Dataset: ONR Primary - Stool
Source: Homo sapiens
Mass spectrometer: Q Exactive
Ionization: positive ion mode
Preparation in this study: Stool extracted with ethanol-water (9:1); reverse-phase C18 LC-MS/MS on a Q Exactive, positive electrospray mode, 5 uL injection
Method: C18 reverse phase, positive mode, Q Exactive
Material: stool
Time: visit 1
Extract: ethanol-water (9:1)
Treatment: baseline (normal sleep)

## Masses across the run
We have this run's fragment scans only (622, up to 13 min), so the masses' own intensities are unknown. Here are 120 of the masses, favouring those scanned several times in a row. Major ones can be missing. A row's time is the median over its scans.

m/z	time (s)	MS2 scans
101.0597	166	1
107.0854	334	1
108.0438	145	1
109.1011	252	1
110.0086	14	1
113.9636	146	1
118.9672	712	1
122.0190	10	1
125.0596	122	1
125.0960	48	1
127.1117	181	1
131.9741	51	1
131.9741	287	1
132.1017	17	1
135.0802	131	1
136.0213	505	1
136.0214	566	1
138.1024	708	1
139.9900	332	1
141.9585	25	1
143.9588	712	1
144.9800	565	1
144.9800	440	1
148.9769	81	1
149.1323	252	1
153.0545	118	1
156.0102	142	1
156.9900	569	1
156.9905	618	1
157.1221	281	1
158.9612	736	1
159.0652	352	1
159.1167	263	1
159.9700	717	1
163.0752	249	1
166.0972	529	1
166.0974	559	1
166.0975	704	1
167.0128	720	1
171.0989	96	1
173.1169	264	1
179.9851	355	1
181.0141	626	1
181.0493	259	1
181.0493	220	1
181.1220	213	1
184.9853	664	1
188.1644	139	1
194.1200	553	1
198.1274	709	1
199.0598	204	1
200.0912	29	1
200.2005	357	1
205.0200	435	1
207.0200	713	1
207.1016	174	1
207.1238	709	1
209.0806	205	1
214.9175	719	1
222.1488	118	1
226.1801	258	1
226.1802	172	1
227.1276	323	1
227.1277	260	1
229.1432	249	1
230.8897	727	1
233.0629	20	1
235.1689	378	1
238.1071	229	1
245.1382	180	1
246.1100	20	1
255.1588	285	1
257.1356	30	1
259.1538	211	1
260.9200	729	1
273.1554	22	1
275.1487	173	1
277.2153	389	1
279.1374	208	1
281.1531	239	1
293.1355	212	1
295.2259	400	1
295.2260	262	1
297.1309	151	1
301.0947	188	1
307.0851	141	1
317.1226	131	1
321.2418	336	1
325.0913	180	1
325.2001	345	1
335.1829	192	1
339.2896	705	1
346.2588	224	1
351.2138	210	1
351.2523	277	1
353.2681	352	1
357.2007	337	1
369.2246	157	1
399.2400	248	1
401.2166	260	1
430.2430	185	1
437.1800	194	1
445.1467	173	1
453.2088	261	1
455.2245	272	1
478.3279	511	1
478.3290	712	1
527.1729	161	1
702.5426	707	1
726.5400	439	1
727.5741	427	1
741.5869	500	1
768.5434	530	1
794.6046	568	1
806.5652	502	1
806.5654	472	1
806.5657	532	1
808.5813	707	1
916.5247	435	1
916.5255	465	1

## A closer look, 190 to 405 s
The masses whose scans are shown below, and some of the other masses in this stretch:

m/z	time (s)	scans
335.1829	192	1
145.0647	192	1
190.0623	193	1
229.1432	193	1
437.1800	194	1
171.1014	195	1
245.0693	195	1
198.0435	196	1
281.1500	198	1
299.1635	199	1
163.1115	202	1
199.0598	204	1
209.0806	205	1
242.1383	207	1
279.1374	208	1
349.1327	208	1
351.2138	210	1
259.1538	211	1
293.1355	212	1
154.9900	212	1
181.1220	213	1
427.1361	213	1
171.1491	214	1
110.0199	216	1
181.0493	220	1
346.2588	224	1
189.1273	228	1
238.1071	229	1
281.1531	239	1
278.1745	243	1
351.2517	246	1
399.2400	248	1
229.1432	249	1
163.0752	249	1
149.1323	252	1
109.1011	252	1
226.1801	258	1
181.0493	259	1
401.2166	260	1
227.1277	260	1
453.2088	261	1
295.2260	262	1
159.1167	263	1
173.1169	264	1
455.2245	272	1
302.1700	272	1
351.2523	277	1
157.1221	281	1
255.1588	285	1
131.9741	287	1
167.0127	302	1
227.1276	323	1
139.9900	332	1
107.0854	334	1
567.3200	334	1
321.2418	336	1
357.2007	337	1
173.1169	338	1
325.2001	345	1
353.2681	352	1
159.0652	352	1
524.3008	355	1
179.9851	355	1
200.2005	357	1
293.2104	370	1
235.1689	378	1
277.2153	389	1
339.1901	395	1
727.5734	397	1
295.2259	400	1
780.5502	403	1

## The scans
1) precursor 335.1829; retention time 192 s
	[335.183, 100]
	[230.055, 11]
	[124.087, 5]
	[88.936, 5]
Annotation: Tentative composition C17H28NaO5+. This scan alone may not settle the call.

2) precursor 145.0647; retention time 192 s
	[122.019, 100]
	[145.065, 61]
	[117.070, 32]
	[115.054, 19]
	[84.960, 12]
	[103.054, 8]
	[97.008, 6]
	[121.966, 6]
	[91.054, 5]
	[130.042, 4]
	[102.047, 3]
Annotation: Ion formula C10H9O+; adduct and structure open. This scan alone may not settle the call.

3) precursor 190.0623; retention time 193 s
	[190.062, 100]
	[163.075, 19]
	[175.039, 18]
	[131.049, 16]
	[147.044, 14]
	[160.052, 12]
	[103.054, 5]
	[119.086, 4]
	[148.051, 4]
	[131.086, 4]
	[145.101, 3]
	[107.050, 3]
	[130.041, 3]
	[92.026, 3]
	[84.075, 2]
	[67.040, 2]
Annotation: Probably not a sample metabolite as such: calcium adduct ion, CaC5H14N2O3+. Confidence 0.51.

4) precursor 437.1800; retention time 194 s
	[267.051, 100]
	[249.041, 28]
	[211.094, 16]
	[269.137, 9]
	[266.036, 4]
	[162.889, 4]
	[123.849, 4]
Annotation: Ion formula C22H29O9+; adduct and structure open. Another ion of the same compound would help confirm this.

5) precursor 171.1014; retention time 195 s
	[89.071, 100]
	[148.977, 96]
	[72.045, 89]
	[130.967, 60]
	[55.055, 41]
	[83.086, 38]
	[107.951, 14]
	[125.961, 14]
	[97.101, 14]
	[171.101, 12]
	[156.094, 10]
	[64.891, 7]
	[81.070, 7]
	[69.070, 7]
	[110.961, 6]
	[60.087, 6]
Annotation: Fragment formulas: 97.101 C7H13+, 83.086 C6H11+, 81.070 C6H9+, 55.055 C4H7+. Ion formula C9H15O3+; adduct and structure open. Some main peaks are unassigned, so the spectrum may be mixed.

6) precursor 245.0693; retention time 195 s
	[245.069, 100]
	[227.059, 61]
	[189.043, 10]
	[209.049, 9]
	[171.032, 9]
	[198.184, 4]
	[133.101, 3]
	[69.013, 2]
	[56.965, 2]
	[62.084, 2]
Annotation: Likely metal adduct ion. Confidence 0.92.

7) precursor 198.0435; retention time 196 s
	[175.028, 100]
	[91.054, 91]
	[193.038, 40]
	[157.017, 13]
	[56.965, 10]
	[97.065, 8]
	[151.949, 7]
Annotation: Likely metal adduct ion. Confidence 0.65.

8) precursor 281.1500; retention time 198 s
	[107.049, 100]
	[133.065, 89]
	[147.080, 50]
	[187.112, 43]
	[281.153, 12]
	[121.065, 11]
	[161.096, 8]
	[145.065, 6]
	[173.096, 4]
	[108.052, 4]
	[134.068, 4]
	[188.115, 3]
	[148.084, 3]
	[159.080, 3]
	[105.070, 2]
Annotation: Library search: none. Tentative formulas, best first: C14H21N2O4+ 0.40. By mass alone: 121.065 C8H9O+, 107.049 C7H7O+.

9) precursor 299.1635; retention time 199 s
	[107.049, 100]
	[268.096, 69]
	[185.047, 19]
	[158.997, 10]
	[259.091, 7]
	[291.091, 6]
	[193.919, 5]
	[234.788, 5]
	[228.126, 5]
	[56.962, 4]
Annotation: Tentative composition C19H23O3+. Confidence 0.60.

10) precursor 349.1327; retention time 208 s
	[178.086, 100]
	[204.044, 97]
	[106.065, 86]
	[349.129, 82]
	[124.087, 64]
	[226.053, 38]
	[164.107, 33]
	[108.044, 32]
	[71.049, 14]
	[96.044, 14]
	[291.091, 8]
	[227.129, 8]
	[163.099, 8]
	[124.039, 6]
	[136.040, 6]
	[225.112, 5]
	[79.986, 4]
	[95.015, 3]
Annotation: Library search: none. Tentative formulas, best first: C16H21N4O3S+ 0.75. Top candidate: [M+H]+ of C16H20N4O3S. By mass alone: 164.107 C10H14NO+, 124.087 C6H10N3+, 108.044 C6H6NO+, 106.065 C7H8N+, 71.049 C4H7O+.

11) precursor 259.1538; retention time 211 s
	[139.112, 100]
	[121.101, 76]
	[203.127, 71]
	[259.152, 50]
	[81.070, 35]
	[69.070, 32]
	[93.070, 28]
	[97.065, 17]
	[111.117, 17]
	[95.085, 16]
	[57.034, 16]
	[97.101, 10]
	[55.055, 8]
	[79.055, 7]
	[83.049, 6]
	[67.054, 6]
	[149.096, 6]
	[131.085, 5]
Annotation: Tentative composition C13H23O5+. Confidence 0.88.
Chance of each structure for C13H22O5 [M+H]+:
10-(oxiran-2-ylmethoxy)-10-oxodecanoic acid, O=C(O)CCCCCCCCC(=O)OCC1CO1 (0.22)
not listed (0.78)

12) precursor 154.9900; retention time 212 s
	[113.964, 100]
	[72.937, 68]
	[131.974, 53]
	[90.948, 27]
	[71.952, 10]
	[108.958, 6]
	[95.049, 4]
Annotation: Likely inorganic or metal-containing ion. Confidence 0.80.

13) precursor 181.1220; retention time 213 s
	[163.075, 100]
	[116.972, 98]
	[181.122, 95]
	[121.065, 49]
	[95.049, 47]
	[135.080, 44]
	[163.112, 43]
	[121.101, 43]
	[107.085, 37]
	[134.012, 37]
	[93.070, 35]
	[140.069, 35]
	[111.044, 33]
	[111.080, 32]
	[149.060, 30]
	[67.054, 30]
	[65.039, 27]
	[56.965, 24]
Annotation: Ion C11H17O2+, likely [M+H]+ of C11H16O2; structure open. Confidence 0.81.
Chance of each structure for C11H16O2 [M+H]+:
Dihydroactinidiolide, CC1(C)CCCC2(C)OC(=O)C=C12 (0.23)
2-methyl-1-propan-2-ylcyclohexa-2,5-diene-1-carboxylic acid, CC1=CCC=CC1(C(=O)O)C(C)C (0.04)
not listed (0.73)

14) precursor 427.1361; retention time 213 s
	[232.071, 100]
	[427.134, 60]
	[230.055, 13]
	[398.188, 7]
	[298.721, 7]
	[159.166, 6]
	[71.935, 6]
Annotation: Tentative composition C21H24NaO8+. Confidence 0.71.

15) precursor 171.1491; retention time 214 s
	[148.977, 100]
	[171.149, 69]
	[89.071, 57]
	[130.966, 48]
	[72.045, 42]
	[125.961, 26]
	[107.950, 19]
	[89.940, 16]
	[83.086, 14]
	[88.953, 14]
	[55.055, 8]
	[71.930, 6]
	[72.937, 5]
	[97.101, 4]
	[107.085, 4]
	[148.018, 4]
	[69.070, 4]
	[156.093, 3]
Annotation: Tentative composition C9H19N2O+. Some main peaks are unassigned, so the spectrum may be mixed.

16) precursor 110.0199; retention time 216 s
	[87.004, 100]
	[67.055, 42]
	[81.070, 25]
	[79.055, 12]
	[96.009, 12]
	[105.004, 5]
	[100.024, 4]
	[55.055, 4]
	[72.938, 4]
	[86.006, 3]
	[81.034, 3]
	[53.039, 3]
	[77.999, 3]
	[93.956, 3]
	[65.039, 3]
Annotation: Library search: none. No formula scored well.

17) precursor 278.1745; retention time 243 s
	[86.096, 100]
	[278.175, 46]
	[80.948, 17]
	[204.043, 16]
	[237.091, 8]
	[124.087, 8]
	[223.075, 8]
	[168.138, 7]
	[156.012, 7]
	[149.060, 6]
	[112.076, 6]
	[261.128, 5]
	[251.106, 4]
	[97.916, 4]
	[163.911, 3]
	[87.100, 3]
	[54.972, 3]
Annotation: Ion C16H24NO3+, likely [M+H]+ of C16H23NO3; structure open. This scan alone may not settle the call. Confidence 0.89.
Chance of each structure for C16H23NO3 [M+H]+:
O=C(CCCCc1ccc(O)c(O)c1)N1CCCCC1 (0.44)
not listed (0.56)

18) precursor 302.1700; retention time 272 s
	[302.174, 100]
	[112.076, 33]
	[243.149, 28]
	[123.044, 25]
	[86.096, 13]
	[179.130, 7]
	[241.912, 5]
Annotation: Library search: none. No formula scored well. By mass alone: 123.044 C7H7O2+, 112.076 C6H10NO+, 86.096 C5H12N+.

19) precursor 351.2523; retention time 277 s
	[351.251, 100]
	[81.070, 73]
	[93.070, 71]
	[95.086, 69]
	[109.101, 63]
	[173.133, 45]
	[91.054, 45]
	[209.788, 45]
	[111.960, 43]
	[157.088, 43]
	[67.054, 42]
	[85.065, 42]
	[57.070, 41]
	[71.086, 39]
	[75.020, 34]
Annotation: Assigned product ions: 109.101 C8H13+, 95.086 C7H11+, 93.070 C7H9+, 81.070 C6H9+. A weak lead: FA 21:4;O2, C21H34O4, [M+H]+. Confidence 0.58.

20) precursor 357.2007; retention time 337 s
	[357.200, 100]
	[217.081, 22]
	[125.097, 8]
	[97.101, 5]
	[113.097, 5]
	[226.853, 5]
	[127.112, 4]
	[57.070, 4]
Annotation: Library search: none. No formula scored well. By mass alone: 127.112 C8H15O+, 125.097 C8H13O+, 113.097 C7H13O+, 97.101 C7H13+, 57.070 C4H9+.

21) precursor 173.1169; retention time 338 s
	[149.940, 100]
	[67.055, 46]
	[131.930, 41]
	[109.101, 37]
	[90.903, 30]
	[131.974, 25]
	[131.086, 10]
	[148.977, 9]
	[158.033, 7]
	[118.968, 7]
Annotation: Ion C9H17O3+, likely [M+H]+ of C9H16O3; structure open. Some main peaks are unassigned, so the spectrum may be mixed.

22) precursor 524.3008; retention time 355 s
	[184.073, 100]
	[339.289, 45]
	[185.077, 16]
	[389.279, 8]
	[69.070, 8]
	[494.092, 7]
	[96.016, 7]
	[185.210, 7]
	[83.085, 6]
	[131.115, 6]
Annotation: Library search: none. No formula scored well. By mass alone: 83.085 C6H11+, 69.070 C5H9+.

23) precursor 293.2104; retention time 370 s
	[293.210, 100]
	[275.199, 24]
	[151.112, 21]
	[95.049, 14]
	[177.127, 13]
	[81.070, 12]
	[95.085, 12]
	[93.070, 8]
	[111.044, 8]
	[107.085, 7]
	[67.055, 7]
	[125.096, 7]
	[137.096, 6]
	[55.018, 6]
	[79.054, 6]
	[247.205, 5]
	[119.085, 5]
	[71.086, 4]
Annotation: Assigned product ions: 177.127 C12H17O+, 151.112 C10H15O+, 95.085 C7H11+, 95.049 C6H7O+, 93.070 C7H9+, 81.070 C6H9+. Ion formula C18H29O3+; adduct and structure open. Confidence 1.00.

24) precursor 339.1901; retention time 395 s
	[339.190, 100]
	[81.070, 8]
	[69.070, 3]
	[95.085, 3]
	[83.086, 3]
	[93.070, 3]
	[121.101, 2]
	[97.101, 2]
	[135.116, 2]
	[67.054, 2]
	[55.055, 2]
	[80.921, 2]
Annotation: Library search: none. Tentative formulas, best first: C17H27N2O5+ 0.40. By mass alone: 95.085 C7H11+, 93.070 C7H9+, 83.086 C6H11+, 81.070 C6H9+, 69.070 C5H9+.

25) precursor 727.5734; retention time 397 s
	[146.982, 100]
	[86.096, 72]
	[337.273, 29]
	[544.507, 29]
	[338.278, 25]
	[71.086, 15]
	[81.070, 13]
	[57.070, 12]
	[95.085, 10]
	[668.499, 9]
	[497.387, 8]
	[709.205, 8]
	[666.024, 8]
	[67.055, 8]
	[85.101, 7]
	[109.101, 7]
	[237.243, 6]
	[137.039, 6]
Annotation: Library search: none. No formula scored well. By mass alone: 95.085 C7H11+, 86.096 C5H12N+, 81.070 C6H9+, 71.086 C5H11+, 57.070 C4H9+.

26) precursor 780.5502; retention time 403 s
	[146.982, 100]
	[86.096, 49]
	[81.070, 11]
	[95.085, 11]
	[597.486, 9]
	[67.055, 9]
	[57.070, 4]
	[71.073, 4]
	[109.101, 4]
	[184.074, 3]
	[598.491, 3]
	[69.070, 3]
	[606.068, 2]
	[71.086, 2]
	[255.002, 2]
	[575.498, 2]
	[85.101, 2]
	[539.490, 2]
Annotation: Ion C42H80NNaO8P+, likely [M+Na]+ of C42H80NO8P; structure open. Confidence 0.87. Likely class: Glycerophospholipids.

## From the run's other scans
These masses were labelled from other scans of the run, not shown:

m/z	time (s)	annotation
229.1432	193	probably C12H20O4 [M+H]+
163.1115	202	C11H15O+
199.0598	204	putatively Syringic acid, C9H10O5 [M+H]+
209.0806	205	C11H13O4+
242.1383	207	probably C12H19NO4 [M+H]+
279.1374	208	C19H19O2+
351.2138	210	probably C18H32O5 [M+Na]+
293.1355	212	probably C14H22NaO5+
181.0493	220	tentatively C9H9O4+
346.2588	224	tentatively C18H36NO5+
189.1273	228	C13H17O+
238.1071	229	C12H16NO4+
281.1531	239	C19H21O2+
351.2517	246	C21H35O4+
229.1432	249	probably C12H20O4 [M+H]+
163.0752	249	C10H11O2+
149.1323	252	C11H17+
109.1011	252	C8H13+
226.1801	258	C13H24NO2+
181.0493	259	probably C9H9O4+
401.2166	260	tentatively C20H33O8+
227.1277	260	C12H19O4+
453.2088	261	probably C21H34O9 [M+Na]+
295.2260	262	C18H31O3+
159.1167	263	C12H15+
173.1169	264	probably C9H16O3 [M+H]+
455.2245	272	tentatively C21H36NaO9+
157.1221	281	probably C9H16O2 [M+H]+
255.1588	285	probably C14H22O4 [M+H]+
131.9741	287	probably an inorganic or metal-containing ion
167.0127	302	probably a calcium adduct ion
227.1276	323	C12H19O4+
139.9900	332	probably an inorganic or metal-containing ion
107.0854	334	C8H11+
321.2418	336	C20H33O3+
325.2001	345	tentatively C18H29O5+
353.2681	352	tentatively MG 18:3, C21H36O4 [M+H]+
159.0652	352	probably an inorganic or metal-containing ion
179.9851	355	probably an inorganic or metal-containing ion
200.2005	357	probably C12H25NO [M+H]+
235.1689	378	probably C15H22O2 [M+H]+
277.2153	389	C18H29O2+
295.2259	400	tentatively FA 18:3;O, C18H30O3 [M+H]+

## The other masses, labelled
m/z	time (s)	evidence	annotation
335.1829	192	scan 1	tentatively C17H28NaO5+
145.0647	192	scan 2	probably C10H9O+
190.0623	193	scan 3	probably a calcium adduct ion
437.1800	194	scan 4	probably C22H29O9+
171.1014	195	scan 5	probably C9H15O3+ (the spectrum may be mixed)
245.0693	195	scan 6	probably a metal adduct ion
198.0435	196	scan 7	probably a metal adduct ion
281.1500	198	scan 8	not assigned
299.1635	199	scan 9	tentatively C19H23O3+
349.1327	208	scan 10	not assigned
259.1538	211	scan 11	tentatively C13H23O5+
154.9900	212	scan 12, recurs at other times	probably an inorganic or metal-containing ion (perhaps background, or a peak's tail)
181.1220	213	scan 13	probably C11H16O2 [M+H]+
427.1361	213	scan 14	tentatively C21H24NaO8+
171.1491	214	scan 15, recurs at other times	tentatively C9H19N2O+ (the spectrum may be mixed) (perhaps background, or a peak's tail)
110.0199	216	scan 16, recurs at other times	not assigned (perhaps background, or a peak's tail)
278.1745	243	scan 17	probably C16H23NO3 [M+H]+
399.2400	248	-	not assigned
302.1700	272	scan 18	not assigned
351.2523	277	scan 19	tentatively FA 21:4;O2, C21H34O4 [M+H]+
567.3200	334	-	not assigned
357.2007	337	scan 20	not assigned
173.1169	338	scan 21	probably C9H16O3 [M+H]+ (the spectrum may be mixed)
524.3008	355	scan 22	not assigned
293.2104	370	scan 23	C18H29O3+
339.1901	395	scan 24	not assigned
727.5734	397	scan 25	not assigned
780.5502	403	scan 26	probably C42H80NO8P [M+Na]+